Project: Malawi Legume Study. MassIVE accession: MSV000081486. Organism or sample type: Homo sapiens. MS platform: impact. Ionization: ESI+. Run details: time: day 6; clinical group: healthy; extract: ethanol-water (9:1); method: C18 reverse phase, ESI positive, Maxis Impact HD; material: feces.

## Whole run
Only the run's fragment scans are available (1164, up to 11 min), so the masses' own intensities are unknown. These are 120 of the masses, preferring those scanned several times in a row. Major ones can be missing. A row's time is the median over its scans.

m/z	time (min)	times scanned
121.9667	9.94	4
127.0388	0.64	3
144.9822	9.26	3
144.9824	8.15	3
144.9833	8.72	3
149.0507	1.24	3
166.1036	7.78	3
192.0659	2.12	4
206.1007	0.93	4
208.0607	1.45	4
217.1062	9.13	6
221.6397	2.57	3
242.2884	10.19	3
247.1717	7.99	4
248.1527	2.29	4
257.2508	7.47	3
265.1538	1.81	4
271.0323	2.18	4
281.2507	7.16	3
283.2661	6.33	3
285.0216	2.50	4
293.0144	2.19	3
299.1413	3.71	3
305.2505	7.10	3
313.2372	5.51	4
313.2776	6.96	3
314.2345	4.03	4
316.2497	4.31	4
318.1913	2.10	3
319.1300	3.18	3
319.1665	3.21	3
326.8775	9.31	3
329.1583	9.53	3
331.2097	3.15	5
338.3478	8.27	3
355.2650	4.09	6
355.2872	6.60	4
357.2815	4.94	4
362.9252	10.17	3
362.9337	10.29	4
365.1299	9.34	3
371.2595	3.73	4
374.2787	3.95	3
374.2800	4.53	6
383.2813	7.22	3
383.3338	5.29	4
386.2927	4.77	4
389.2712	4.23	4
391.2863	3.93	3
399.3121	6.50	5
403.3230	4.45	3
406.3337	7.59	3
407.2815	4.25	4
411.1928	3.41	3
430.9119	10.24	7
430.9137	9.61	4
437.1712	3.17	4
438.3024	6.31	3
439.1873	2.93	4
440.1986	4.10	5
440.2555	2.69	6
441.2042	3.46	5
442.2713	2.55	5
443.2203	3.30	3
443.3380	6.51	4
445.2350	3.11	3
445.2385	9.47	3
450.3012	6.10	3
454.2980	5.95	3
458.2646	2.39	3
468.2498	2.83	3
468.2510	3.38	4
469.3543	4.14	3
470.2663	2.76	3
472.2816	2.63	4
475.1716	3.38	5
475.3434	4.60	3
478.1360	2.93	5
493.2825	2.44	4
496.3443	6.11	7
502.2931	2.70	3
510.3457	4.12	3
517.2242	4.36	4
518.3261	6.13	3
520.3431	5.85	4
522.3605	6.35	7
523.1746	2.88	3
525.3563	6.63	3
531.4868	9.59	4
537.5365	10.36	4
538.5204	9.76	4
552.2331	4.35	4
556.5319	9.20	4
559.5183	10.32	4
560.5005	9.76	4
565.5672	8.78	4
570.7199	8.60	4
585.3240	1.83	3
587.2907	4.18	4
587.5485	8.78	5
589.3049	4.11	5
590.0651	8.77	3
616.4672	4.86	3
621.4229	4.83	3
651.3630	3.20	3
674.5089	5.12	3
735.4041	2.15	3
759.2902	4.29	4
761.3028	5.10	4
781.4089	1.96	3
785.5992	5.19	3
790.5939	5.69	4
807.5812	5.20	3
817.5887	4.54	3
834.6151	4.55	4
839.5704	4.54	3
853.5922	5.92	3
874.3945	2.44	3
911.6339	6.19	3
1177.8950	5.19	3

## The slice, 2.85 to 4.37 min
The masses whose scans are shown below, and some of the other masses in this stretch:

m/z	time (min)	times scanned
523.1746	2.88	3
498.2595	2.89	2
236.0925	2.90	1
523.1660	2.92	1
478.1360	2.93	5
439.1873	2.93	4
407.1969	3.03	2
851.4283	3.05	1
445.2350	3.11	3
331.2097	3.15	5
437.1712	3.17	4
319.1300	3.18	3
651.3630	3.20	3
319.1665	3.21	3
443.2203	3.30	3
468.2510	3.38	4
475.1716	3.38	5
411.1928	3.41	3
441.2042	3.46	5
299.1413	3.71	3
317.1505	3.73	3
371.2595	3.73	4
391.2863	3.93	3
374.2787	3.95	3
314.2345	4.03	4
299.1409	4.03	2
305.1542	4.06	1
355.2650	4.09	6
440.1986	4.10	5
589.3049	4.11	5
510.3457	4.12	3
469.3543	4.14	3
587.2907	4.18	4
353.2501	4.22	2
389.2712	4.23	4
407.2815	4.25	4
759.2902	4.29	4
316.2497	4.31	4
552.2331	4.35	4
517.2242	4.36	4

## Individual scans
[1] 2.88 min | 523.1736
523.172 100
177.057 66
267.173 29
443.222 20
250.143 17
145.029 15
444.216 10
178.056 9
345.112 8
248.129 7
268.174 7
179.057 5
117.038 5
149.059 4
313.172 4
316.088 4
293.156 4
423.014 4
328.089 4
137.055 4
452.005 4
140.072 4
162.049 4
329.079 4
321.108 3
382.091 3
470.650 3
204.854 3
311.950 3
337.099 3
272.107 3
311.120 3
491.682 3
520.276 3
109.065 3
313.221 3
Ion C24H31N2O9S+, likely [M+H]+ of C24H30N2O9S; structure open. Likely class: Cinnamic acids and derivatives. A better scan would help confirm this.
Fragment ions: 109.065: C7H9O+; 117.038: C5H9OS+; 137.055: C3H9N2O4+; 145.029: C9H5O2+; 149.059: C9H9O2+; 177.057: C7H13O3S+; 248.129: C14H18NO3+; 250.143: C14H20NO3+; 272.107: C19H14NO+; 293.156: C17H25O2S+; 321.108: C15H17N2O6+; 523.172: C24H31N2O9S+ (precursor)
Structure candidates for C24H30N2O9S [M+H]+, most likely first: COc1cc(CCC(=O)NCCCCNC(=O)C=Cc2ccc(OS(=O)(=O)O)c(OC)c2)ccc1O (in silico) 0.15; none of these 0.85

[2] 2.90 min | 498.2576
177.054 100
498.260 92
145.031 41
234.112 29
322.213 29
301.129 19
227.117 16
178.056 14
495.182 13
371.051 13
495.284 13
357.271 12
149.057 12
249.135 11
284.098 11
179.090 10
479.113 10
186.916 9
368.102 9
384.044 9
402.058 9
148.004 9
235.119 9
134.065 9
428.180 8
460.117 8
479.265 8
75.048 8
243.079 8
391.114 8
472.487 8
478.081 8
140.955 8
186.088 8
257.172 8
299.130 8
[M+H]+ of C27H35N3O6; a weak lead is Di-feruloyl-spermidine, COc1cc(C=CC(=O)NCCCCNCCCNC(=O)C=Cc2ccc(O)c(OC)c2)ccc1O or something close to it. Likely class: Cinnamic acids and derivatives.
Fragment ions: 186.088: C7H12N3O3+; 227.117: C14H15N2O+; 234.112: C13H16NO3+; 235.119: C10H19O6+; 249.135: C11H21O6+; 299.130: C18H19O4+; 322.213: C17H28N3O3+; 428.180: C22H26N3O6+ (C5H10 lost); 498.260: C27H36N3O6+ (precursor)
Structure candidates for C27H35N3O6 [M+H]+, most likely first: Di-feruloyl-spermidine, COc1cc(C=CC(=O)NCCCCNCCCNC(=O)C=Cc2ccc(O)c(OC)c2)ccc1O 0.44; COc1cc(C=CC(=O)NCCCCN(CCCN)C(=O)C=Cc2ccc(O)c(OC)c2)ccc1O 0.06; none of these 0.50

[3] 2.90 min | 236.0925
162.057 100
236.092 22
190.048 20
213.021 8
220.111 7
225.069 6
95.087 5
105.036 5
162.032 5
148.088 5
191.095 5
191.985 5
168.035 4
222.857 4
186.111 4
Ion formula C12H14NO4+; adduct and structure open. A better scan would help confirm this. Some main peaks are unassigned, so the spectrum may be mixed.

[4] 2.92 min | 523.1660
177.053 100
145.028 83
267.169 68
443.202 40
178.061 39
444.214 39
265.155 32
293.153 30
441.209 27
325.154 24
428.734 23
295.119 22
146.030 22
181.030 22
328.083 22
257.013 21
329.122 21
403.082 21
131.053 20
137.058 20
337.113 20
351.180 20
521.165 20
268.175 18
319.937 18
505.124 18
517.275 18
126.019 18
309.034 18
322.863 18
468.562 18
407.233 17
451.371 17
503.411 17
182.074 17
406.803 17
Mass differences fit HPO3 to 443.202. Fragments with one fitting formula: 126.019 C5H4NO3+.

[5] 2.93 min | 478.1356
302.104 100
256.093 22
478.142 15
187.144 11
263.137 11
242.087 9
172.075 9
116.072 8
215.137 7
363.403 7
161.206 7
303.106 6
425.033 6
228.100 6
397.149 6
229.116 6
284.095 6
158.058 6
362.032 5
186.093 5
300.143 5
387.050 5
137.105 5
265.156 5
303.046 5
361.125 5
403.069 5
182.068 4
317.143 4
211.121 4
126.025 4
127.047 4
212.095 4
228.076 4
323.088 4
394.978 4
Best ion formula, uncertain: C22H24NO11+. A better scan would help confirm this.
Fragment ions: 172.075: C11H10NO+; 186.093: C12H12NO+; 242.087: C7H16NO8+; 302.104: C16H16NO5+

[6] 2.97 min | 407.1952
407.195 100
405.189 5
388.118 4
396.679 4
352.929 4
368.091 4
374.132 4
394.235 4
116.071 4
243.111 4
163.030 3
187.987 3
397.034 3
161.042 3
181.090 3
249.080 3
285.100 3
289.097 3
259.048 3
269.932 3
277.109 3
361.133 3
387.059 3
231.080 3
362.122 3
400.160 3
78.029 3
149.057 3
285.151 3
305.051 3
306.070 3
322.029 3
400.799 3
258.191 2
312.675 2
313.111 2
Ion formula C22H28N2NaO4+; adduct and structure open. This ion alone may not settle the call.

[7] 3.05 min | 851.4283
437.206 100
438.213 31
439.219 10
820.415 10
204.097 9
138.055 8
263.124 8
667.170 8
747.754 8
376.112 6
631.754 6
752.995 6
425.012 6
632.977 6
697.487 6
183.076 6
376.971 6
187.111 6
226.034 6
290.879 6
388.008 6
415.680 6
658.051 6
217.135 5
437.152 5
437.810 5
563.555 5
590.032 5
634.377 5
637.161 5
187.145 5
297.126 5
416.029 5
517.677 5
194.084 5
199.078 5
Ion C46H60N4NaO10+, likely [2M+Na]+ of C23H30N2O5; structure open. This ion alone may not settle the call.
Fragment ions: 138.055: C7H8NO2+; 183.076: C8H11N2O3+; 204.097: C7H14N3O4+; 217.135: C13H17N2O+

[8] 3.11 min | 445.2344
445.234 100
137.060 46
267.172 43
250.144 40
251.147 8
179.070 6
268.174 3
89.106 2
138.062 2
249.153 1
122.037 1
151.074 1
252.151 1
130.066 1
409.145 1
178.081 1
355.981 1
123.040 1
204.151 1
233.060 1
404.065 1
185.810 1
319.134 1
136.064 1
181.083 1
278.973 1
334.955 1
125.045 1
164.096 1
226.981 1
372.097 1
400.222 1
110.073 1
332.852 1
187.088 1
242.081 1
[M+H]+ of C24H32N2O6; best candidate, uncertain: JBIR-94, COc1cc(CCC(=O)NCCCCNC(=O)CCc2ccc(O)c(OC)c2)ccc1O. Likely class: Phenols.
Fragment ions: 137.060: C8H9O2+; 179.070: C10H11O3+; 250.144: C14H20NO3+; 445.234: C24H33N2O6+ (precursor)
Structure candidates for C24H32N2O6 [M+H]+, most likely first: JBIR-94, COc1cc(CCC(=O)NCCCCNC(=O)CCc2ccc(O)c(OC)c2)ccc1O 0.66; none of these 0.34

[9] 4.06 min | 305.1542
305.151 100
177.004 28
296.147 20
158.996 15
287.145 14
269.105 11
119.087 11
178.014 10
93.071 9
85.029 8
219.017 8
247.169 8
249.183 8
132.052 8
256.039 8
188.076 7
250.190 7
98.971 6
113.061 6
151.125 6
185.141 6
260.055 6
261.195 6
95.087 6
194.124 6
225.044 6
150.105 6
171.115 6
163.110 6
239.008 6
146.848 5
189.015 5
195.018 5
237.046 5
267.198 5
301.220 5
Mass differences fit H2O to 287.145. Fragments with one fitting formula: 95.087 C7H11+, 93.071 C7H9+, 85.029 C4H5O2+.

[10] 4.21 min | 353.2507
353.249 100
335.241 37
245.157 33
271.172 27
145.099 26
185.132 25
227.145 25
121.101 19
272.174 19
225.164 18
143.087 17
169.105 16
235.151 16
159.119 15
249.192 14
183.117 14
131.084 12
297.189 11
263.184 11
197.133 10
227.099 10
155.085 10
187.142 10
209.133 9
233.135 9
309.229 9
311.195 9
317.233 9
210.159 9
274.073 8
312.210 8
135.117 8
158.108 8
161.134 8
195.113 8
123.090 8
Best ion formula, uncertain: C24H33O2+. A better scan would help confirm this.

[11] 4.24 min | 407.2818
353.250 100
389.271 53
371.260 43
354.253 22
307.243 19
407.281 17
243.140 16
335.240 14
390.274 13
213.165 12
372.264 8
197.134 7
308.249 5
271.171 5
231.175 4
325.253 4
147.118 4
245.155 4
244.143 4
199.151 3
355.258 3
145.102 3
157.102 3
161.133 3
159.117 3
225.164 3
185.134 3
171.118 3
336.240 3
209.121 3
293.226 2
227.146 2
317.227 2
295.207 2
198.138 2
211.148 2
Formula C24H38O5, ion [M+H]+. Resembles 3-alpha-7-beta-12-keto (CC(CCC(=O)O)C1CCC2C3C(O)CC4CC(O)CCC4(C)C3CC(=O)C12C) but not peak for peak; possibly an isomer.
Fragment ions: 145.102: C11H13+; 147.118: C11H15+; 157.102: C12H13+; 159.117: C12H15+; 161.133: C12H17+; 171.118: C13H15+; 185.134: C14H17+; 197.134: C15H17+; 211.148: C16H19+; 213.165: C16H21+; 231.175: C16H23O+; 245.155: C16H21O2+; 293.226: C22H29+; 295.207: C21H27O+; 307.243: C23H31+; 317.227: C24H29+; 325.253: C23H33O+; 335.240: C24H31O+; 353.250: C24H33O2+ (3 H2O lost); 371.260: C24H35O3+ (2 H2O lost); 389.271: C24H37O4+ (H2O lost); 407.281: C24H39O5+ (precursor)

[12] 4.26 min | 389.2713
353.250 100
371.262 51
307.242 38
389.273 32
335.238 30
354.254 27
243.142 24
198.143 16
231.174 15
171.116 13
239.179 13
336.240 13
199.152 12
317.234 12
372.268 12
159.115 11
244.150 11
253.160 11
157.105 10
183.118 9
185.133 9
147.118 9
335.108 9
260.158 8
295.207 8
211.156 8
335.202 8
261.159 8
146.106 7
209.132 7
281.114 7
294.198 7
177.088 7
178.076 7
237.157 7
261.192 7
Appears at about the same time as scan 11, and together they fit one molecule, C24H38O5, as [M+H]+ there and [M+H-H2O]+ here. The ion is then C24H37O4+.

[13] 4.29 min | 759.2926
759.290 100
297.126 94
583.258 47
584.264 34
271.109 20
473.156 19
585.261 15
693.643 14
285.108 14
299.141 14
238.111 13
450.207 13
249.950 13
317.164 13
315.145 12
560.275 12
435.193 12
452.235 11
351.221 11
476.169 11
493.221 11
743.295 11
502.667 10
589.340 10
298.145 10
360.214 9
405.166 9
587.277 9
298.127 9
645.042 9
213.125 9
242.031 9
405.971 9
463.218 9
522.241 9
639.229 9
Ion C39H43N4O12+, likely [M+H]+ of C39H42N4O12; structure open. Likely class: Tetrapyrroles and derivatives. A better scan would help confirm this.
Fragment ions: 213.125: C10H17N2O3+; 242.031: C9H8NO7+; 271.109: C15H15N2O3+; 285.108: C12H17N2O6+; 298.145: C18H20NO3+; 299.141: C17H19N2O3+; 317.164: C21H21N2O+; 360.214: C16H30N3O6+; 560.275: C32H38N3O6+; 587.277: C34H39N2O7+; 759.290: C39H43N4O12+ (precursor)

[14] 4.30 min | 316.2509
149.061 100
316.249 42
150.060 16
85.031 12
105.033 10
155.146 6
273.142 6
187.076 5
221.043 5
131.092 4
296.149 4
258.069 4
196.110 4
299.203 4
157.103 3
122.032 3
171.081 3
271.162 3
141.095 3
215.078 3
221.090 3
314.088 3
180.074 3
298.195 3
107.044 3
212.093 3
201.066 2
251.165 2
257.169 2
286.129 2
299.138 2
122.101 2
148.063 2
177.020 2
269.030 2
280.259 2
Ion formula C17H34NO4+; adduct and structure open. A better scan would help confirm this.

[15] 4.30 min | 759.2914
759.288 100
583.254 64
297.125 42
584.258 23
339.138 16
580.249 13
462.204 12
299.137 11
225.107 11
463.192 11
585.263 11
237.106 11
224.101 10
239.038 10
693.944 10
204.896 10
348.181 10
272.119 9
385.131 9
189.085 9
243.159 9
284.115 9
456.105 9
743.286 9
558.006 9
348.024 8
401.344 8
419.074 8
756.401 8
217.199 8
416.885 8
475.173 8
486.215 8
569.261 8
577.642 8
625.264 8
Ion C39H43N4O12+, likely [M+H]+ of C39H42N4O12; structure open. A better scan would help confirm this.
Fragment ions: 225.107: C7H17N2O6+; 243.159: C13H23O4+; 272.119: C18H14N3+; 284.115: C13H18NO6+; 297.125: C17H17N2O3+; 348.181: C19H26NO5+; 759.288: C39H43N4O12+ (precursor)

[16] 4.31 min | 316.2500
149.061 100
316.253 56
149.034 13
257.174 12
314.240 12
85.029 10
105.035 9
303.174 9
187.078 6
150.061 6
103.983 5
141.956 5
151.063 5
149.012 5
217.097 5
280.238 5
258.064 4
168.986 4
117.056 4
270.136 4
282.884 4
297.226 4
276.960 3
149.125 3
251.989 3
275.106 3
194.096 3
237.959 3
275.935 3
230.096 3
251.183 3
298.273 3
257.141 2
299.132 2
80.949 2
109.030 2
Fragments with one fitting formula: 85.029 C4H5O2+. Candidate ion formulas, none certain: C17H34NO4+ 0.42.

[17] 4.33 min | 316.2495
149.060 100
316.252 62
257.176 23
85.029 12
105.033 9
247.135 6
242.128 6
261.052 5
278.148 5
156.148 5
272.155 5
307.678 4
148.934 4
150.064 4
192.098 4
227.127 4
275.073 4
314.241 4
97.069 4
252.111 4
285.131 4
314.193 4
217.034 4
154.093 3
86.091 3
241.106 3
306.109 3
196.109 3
Mass differences fit C3H9N to 257.176. Fragments with one fitting formula: 85.029 C4H5O2+.

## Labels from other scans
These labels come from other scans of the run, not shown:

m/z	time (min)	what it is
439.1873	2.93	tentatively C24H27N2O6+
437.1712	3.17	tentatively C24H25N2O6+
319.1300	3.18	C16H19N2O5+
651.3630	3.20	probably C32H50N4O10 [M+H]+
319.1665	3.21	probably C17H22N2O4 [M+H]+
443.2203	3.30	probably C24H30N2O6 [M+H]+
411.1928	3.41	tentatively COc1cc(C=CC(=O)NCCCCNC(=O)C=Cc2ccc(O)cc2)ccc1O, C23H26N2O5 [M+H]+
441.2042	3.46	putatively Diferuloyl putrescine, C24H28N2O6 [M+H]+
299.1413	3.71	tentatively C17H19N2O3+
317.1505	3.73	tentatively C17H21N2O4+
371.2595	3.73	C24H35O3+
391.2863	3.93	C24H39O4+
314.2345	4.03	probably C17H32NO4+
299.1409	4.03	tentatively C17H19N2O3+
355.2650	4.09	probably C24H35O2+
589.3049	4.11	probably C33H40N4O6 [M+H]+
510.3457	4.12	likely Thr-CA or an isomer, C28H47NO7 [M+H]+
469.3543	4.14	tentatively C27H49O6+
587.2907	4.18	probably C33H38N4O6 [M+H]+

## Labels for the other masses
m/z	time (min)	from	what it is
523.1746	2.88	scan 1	probably C24H30N2O9S [M+H]+
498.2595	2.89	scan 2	tentatively Di-feruloyl-spermidine or an isomer, C27H35N3O6 [M+H]+
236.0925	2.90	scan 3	probably C12H14NO4+ (the spectrum may be mixed)
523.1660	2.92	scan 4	unassigned
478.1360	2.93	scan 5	tentatively C22H24NO11+
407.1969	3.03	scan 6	probably C22H28N2NaO4+
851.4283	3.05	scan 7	probably C23H30N2O5 [2M+Na]+
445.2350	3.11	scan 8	tentatively JBIR-94, C24H32N2O6 [M+H]+
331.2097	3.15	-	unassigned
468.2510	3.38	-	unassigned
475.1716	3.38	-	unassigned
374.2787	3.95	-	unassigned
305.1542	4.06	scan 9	unassigned
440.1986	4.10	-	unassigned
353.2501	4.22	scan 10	tentatively C24H33O2+
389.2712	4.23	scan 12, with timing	probably [M+H-H2O]+ of the molecule that gives 407.2815 (tentatively 3-alpha-7-beta-12-keto or an isomer)
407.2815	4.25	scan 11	tentatively 3-alpha-7-beta-12-keto or an isomer, C24H38O5 [M+H]+
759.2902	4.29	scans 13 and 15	probably C39H42N4O12 [M+H]+
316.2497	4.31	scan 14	probably C17H34NO4+
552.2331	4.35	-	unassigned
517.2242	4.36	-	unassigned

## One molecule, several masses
- At 4.25 min, 2 masses probably come from one molecule, tentatively 3-alpha-7-beta-12-keto or an isomer (C24H38O5): 407.2815 [M+H]+ and 389.2712 [M+H-H2O]+.